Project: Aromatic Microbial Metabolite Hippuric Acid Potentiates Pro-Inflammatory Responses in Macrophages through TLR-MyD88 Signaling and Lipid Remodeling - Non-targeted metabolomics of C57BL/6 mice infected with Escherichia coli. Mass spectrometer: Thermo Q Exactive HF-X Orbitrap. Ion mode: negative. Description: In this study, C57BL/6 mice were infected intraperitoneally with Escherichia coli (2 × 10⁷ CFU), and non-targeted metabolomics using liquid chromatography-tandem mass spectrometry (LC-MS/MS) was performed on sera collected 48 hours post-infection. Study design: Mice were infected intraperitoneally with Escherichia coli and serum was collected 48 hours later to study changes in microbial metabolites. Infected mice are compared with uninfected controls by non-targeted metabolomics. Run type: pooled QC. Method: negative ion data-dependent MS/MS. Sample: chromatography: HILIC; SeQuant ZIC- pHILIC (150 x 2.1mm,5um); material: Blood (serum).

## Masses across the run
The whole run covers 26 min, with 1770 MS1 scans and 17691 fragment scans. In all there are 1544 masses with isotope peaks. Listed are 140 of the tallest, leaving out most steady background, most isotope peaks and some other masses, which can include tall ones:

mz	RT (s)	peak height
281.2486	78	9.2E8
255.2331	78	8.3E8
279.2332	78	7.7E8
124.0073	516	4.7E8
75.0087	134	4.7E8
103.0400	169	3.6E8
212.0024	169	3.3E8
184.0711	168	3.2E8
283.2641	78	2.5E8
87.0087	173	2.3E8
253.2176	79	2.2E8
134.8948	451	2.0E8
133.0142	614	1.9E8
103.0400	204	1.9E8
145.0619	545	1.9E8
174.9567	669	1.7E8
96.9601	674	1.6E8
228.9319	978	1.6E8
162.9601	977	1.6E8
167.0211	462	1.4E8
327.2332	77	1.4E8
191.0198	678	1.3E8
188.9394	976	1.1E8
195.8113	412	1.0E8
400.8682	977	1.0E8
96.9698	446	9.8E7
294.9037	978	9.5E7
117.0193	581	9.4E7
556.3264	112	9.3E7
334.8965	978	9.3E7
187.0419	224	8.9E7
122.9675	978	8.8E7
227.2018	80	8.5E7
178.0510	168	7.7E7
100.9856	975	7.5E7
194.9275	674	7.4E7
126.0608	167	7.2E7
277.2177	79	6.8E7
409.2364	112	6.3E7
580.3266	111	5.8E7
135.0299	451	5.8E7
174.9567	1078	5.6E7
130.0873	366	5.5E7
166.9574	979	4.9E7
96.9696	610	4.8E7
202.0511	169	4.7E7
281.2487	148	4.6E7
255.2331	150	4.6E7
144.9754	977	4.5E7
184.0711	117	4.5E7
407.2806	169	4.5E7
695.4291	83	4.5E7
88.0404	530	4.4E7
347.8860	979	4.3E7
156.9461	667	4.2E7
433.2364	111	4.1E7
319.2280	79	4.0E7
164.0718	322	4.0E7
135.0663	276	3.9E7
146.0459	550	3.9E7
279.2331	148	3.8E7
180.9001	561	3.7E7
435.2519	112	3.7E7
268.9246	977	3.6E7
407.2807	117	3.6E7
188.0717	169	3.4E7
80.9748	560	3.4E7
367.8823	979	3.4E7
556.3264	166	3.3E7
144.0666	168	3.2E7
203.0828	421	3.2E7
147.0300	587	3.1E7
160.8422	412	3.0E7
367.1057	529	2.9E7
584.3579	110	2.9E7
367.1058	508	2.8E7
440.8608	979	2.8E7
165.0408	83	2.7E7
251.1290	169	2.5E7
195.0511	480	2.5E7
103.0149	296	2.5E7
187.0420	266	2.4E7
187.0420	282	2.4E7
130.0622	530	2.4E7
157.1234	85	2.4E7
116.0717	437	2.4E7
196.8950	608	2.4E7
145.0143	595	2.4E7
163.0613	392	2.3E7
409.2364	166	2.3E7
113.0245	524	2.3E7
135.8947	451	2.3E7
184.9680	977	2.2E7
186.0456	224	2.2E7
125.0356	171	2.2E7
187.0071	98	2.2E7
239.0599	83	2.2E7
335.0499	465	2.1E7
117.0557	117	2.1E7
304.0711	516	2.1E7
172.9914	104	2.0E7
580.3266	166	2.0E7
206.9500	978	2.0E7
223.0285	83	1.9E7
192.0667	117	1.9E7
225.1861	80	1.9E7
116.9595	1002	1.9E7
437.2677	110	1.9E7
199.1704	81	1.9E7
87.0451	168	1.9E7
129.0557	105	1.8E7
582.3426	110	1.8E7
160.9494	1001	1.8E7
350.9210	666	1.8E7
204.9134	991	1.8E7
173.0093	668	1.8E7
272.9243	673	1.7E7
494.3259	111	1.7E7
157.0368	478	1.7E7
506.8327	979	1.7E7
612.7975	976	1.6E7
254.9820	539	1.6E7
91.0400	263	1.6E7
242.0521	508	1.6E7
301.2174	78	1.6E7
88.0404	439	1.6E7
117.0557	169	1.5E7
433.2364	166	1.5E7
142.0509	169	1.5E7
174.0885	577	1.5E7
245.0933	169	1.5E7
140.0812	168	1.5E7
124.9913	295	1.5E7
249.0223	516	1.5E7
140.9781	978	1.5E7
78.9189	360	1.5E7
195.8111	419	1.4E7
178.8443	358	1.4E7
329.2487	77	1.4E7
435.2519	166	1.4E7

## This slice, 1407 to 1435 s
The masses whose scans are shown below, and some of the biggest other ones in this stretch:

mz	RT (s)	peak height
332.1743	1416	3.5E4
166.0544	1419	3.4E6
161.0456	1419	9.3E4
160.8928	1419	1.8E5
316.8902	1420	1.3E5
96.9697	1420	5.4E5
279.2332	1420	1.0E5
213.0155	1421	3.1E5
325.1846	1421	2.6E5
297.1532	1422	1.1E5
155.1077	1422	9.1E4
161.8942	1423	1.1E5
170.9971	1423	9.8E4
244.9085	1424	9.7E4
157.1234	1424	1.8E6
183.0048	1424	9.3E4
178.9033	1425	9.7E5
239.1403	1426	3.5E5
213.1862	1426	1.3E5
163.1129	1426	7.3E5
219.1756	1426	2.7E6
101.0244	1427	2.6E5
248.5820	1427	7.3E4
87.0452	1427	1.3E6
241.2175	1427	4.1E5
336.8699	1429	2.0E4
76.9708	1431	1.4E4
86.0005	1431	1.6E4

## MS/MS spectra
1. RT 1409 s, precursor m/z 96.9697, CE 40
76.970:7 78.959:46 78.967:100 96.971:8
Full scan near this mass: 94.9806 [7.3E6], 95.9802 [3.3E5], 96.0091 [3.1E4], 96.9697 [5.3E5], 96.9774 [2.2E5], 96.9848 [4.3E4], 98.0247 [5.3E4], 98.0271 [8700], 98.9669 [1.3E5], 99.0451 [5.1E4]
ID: Likely inorganic or metal-containing ion. Confidence 0.80.

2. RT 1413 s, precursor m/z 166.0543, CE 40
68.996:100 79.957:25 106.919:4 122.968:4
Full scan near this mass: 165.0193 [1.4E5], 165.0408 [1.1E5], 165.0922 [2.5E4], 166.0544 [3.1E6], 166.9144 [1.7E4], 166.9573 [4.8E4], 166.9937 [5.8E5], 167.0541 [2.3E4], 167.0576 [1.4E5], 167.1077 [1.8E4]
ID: Tentative composition C5H12NO3S-. A better scan would help confirm this. Much of the strong signal is not assigned to this ion.

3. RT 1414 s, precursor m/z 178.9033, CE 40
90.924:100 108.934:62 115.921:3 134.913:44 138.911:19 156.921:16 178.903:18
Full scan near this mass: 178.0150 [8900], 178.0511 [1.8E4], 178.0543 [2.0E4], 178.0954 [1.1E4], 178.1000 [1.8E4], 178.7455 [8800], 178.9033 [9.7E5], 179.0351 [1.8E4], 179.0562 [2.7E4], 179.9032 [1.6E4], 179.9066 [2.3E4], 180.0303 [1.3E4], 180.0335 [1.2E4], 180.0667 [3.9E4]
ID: Likely inorganic or metal-containing ion. Confidence 0.80.

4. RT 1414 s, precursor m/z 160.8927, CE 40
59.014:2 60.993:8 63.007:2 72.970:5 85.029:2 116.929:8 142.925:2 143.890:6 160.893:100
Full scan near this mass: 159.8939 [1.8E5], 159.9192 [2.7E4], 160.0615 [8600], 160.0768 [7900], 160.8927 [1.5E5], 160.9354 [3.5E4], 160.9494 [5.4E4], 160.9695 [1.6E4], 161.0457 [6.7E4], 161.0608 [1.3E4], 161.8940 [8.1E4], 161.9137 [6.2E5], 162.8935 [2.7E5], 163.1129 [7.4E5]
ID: No confident formula. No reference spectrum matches. The spectrum may be mixed.

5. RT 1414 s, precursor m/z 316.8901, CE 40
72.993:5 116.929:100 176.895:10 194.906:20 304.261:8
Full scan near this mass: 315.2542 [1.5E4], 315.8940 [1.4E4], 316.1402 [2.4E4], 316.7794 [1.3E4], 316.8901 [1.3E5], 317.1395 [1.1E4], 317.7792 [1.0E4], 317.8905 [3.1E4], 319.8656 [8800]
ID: Likely inorganic or metal-containing ion. A better scan would help confirm this. Confidence 0.78.

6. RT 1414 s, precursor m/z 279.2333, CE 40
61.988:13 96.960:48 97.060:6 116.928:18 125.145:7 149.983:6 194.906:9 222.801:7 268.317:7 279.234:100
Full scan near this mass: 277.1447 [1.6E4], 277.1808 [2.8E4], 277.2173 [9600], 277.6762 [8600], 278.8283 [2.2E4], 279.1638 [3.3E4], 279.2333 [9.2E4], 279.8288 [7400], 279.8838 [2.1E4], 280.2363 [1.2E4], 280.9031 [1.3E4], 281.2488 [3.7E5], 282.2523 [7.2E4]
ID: Tentative composition C18H31O2-.

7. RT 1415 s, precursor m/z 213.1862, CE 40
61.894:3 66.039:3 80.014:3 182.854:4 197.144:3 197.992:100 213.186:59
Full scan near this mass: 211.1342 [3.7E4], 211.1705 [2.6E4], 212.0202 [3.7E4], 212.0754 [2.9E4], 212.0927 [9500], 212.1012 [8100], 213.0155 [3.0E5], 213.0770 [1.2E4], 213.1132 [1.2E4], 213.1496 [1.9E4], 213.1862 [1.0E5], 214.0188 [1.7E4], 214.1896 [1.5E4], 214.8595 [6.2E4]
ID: Tentative composition C13H25O2-. The spectrum may be mixed.

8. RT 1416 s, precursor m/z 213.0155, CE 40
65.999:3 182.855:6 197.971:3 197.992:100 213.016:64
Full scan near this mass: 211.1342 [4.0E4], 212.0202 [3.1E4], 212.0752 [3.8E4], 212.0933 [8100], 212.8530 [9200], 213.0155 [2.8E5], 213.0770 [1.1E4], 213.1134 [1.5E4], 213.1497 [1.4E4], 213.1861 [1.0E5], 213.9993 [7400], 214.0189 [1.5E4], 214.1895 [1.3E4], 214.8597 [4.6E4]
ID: Likely formula C7H6N2O6 ([M-H]-, ion C7H5N2O6-). Confidence 0.91.

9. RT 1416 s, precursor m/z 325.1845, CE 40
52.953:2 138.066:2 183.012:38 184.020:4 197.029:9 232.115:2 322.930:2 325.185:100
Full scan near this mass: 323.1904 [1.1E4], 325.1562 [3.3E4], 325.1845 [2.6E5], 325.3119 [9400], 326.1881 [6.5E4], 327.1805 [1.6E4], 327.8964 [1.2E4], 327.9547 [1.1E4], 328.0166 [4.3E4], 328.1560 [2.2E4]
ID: [M-H]- of C18H30O3S; a weak lead is 4-dodecan-6-ylbenzenesulfonic acid, CCCCCCC(CCCCC)c1ccc(S(=O)(=O)O)cc1 or something close to it. Confidence 0.52.
Peak assignments:
- 183.012 = C8H7O3S-
- 184.020 = C8H8O3S-•
- 197.029 = C9H9O3S-
- 325.185 = C18H29O3S- precursor

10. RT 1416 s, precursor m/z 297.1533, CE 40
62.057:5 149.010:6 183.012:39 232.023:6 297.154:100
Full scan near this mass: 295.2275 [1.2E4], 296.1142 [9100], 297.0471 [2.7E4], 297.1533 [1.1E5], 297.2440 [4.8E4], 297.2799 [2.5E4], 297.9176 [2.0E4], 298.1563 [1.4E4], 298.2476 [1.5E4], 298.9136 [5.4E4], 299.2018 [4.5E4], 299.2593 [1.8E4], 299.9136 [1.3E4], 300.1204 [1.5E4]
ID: The ion is C16H25O3S-. A better scan would help confirm this. Confidence 0.95.
Peak assignments:
- 183.012 = C8H7O3S-
- 297.154 = C16H25O3S- precursor

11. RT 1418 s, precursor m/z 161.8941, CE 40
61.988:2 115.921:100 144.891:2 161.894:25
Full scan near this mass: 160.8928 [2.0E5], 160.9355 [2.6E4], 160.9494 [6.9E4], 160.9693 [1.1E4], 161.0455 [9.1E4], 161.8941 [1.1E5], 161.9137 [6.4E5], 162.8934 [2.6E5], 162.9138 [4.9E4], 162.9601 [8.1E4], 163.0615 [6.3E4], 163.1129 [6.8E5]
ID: Likely inorganic or metal-containing ion. Confidence 0.80. The spectrum may be mixed.

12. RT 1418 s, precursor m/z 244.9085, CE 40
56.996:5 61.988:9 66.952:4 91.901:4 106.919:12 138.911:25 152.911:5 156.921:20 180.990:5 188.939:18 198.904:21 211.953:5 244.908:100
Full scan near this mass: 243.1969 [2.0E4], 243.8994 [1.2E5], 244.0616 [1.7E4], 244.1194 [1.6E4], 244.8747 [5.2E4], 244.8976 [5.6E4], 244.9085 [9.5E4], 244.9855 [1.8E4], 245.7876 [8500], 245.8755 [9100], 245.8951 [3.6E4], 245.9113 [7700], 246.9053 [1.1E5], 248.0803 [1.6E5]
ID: Likely inorganic or metal-containing ion. Confidence 0.80. The spectrum may be mixed.

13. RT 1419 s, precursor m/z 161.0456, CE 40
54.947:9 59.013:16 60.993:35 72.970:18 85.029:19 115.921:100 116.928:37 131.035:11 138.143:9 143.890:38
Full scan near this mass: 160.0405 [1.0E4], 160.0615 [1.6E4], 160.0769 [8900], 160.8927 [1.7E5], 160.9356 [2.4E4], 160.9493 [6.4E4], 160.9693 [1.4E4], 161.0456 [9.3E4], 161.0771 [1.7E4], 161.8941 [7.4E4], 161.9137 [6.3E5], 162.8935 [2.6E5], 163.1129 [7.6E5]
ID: Tentative composition C6H9O5-. The spectrum may be mixed.

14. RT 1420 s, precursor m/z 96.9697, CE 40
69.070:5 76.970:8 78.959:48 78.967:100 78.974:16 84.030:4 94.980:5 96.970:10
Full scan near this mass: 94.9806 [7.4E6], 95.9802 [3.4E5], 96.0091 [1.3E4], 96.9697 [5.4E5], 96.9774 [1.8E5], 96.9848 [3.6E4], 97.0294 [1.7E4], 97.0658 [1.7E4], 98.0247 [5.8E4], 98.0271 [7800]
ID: Likely inorganic or metal-containing ion. Confidence 0.80.

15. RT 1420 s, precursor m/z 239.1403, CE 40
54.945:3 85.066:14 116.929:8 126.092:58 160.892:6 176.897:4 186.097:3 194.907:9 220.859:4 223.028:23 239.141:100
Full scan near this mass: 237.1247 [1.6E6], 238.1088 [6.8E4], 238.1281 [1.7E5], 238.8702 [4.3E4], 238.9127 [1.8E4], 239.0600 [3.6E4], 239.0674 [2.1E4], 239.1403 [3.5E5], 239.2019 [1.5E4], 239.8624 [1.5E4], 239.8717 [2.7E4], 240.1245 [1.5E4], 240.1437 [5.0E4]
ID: Tentative composition C12H19N2O3-. Confidence 0.62.
Peak assignments:
- 85.066 = C5H9O-
- 126.092 = C7H12NO-
- 239.141 = C12H19N2O3- precursor

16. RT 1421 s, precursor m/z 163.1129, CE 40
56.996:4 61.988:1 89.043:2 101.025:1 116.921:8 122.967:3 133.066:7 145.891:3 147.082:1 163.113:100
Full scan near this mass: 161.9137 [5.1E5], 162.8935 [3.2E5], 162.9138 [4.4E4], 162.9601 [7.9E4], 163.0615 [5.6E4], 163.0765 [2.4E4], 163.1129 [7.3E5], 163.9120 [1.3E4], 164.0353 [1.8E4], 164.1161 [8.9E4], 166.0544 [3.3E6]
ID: The ion is C11H15O-.

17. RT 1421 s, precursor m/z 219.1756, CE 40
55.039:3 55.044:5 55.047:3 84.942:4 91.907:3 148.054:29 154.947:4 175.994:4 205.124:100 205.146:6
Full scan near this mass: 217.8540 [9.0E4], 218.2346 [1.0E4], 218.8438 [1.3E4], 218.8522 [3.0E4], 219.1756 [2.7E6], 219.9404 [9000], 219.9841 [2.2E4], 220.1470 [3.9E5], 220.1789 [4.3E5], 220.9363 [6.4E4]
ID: Tentative composition C15H23O-. Much of the strong signal is not assigned to this ion.

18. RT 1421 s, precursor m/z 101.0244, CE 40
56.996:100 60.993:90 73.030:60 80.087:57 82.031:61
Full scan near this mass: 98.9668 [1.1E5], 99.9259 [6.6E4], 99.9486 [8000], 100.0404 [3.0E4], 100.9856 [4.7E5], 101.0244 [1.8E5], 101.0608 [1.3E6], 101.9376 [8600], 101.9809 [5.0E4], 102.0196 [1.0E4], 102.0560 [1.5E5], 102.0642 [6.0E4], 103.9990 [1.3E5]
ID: The ion is C4H5O3-. The spectrum may be mixed.

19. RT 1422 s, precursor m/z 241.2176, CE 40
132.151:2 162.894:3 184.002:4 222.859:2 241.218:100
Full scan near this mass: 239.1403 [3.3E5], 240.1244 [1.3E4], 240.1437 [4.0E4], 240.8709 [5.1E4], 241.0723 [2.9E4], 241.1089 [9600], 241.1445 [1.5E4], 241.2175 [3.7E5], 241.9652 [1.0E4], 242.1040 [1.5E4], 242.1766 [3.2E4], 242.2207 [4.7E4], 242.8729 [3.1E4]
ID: Tentative composition C15H29O2-.

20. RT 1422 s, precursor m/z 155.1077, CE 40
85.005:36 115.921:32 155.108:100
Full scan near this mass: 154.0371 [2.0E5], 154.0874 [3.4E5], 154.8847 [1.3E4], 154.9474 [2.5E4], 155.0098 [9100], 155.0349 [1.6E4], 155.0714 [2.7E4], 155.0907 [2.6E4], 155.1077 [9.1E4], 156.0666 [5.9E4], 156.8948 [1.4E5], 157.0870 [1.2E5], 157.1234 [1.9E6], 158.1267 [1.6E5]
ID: The ion is C9H15O2-. A better scan would help confirm this. The spectrum may be mixed.

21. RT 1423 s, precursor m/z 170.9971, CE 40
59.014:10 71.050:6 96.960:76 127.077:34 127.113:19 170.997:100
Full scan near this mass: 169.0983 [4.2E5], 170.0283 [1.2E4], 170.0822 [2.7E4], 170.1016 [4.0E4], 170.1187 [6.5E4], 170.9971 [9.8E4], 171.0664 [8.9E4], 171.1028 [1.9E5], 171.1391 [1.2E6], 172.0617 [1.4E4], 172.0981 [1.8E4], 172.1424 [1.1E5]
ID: The ion is C3H7O6S-. Confidence 0.91.
Peak assignments:
- 59.014 = C2H3O2-
- 96.960 = HO4S-
- 170.997 = C3H7O6S- precursor

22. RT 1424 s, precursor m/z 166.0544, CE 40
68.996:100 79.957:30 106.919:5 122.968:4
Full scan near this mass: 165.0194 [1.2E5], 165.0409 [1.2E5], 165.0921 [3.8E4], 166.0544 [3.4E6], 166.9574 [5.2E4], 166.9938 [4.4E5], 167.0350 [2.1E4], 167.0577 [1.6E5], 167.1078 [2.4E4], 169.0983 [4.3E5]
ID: Tentative composition C5H12NO3S-. A better scan would help confirm this. Much of the strong signal is not assigned to this ion.

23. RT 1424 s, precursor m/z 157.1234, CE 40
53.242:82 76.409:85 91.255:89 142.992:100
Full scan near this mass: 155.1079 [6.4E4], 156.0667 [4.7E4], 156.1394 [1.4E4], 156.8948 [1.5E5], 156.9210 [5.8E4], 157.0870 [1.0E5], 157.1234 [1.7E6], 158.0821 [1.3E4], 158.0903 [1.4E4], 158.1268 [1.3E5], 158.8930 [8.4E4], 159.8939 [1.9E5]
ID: Tentative composition C9H17O2-. A better scan would help confirm this. Much of the strong signal is not assigned to this ion.

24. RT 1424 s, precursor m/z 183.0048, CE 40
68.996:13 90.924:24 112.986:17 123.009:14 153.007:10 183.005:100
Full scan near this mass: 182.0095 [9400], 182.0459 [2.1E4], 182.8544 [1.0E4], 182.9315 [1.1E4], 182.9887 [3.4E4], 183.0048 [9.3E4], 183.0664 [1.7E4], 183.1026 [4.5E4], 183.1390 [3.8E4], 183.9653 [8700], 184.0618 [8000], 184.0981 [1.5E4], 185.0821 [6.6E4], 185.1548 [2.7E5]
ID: Likely formula C6H4N2O5 ([M-H]-, ion C6H3N2O5-). The spectrum may be mixed.

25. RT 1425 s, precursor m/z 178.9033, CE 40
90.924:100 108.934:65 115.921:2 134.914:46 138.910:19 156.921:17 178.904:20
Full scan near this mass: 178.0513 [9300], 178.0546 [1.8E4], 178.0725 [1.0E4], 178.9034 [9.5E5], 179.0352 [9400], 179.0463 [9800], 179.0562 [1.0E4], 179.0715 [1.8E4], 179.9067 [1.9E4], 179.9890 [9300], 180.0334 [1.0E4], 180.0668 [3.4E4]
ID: Likely inorganic or metal-containing ion. Confidence 0.80.

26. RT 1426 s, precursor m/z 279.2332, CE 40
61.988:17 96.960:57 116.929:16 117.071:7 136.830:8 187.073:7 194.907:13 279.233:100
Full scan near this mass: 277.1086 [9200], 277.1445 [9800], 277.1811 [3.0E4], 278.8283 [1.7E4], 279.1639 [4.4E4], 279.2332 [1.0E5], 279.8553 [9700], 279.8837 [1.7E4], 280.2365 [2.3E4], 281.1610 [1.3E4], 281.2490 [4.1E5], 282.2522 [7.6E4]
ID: Tentative composition C18H31O2-.

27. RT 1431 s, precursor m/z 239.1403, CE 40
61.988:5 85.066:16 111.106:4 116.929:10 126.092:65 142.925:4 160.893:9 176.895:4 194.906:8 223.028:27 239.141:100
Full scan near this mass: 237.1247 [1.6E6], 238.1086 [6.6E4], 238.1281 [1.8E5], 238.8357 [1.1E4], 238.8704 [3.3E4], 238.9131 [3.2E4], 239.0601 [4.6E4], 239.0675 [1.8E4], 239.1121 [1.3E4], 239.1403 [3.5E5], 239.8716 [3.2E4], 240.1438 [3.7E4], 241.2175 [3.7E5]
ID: Tentative composition C12H19N2O3-. Confidence 0.62.
Peak assignments:
- 85.066 = C5H9O-
- 126.092 = C7H12NO-
- 239.141 = C12H19N2O3- precursor

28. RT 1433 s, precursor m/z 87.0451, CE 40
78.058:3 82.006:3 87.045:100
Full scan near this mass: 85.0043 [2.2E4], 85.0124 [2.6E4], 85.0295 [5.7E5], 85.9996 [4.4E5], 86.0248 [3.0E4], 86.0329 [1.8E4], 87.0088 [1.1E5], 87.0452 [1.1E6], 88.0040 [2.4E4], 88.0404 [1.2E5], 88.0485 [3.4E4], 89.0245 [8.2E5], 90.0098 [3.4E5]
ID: Tentative composition C4H7O2-. This ion alone may not settle the call.

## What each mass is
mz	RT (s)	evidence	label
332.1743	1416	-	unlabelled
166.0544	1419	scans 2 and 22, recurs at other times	tentatively C5H12NO3S- (the spectrum may be mixed) (perhaps background, or a peak's tail)
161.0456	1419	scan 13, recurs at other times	tentatively C6H9O5- (the spectrum may be mixed) (perhaps background, or a peak's tail)
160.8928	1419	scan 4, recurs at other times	unlabelled (perhaps background, or a peak's tail)
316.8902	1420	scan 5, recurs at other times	probably an inorganic or metal-containing ion (perhaps background, or a peak's tail)
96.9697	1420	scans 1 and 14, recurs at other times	probably an inorganic or metal-containing ion (perhaps background, or a peak's tail)
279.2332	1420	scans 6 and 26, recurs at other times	tentatively C18H31O2- (perhaps background, or a peak's tail)
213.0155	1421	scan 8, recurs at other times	probably C7H6N2O6 [M-H]- (perhaps background, or a peak's tail)
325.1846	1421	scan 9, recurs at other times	tentatively 4-dodecan-6-ylbenzenesulfonic acid or an isomer, C18H30O3S [M-H]-, usually a lab contaminant (perhaps background, or a peak's tail)
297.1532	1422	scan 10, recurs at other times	probably C16H25O3S- (perhaps background, or a peak's tail)
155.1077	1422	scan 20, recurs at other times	probably C9H15O2- (the spectrum may be mixed) (perhaps background, or a peak's tail)
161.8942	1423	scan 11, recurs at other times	probably an inorganic or metal-containing ion (perhaps background, or a peak's tail)
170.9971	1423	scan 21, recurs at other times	C3H7O6S- (perhaps background, or a peak's tail)
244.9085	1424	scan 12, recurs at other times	probably an inorganic or metal-containing ion (perhaps background, or a peak's tail)
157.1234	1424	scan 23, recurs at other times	tentatively C9H17O2- (the spectrum may be mixed) (perhaps background, or a peak's tail)
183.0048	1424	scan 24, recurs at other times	probably C6H4N2O5 [M-H]- (the spectrum may be mixed) (perhaps background, or a peak's tail)
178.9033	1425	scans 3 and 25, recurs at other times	probably an inorganic or metal-containing ion (perhaps background, or a peak's tail)
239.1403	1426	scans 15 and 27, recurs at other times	tentatively C12H19N2O3- (perhaps background, or a peak's tail)
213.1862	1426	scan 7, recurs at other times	tentatively C13H25O2- (the spectrum may be mixed) (perhaps background, or a peak's tail)
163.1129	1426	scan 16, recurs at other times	probably C11H15O- (perhaps background, or a peak's tail)
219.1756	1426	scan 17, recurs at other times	tentatively C15H23O- (the spectrum may be mixed) (perhaps background, or a peak's tail)
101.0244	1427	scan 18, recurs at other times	probably C4H5O3- (the spectrum may be mixed) (perhaps background, or a peak's tail)
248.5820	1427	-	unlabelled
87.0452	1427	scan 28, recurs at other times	tentatively C4H7O2- (perhaps background, or a peak's tail)
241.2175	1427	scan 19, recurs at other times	tentatively C15H29O2- (perhaps background, or a peak's tail)
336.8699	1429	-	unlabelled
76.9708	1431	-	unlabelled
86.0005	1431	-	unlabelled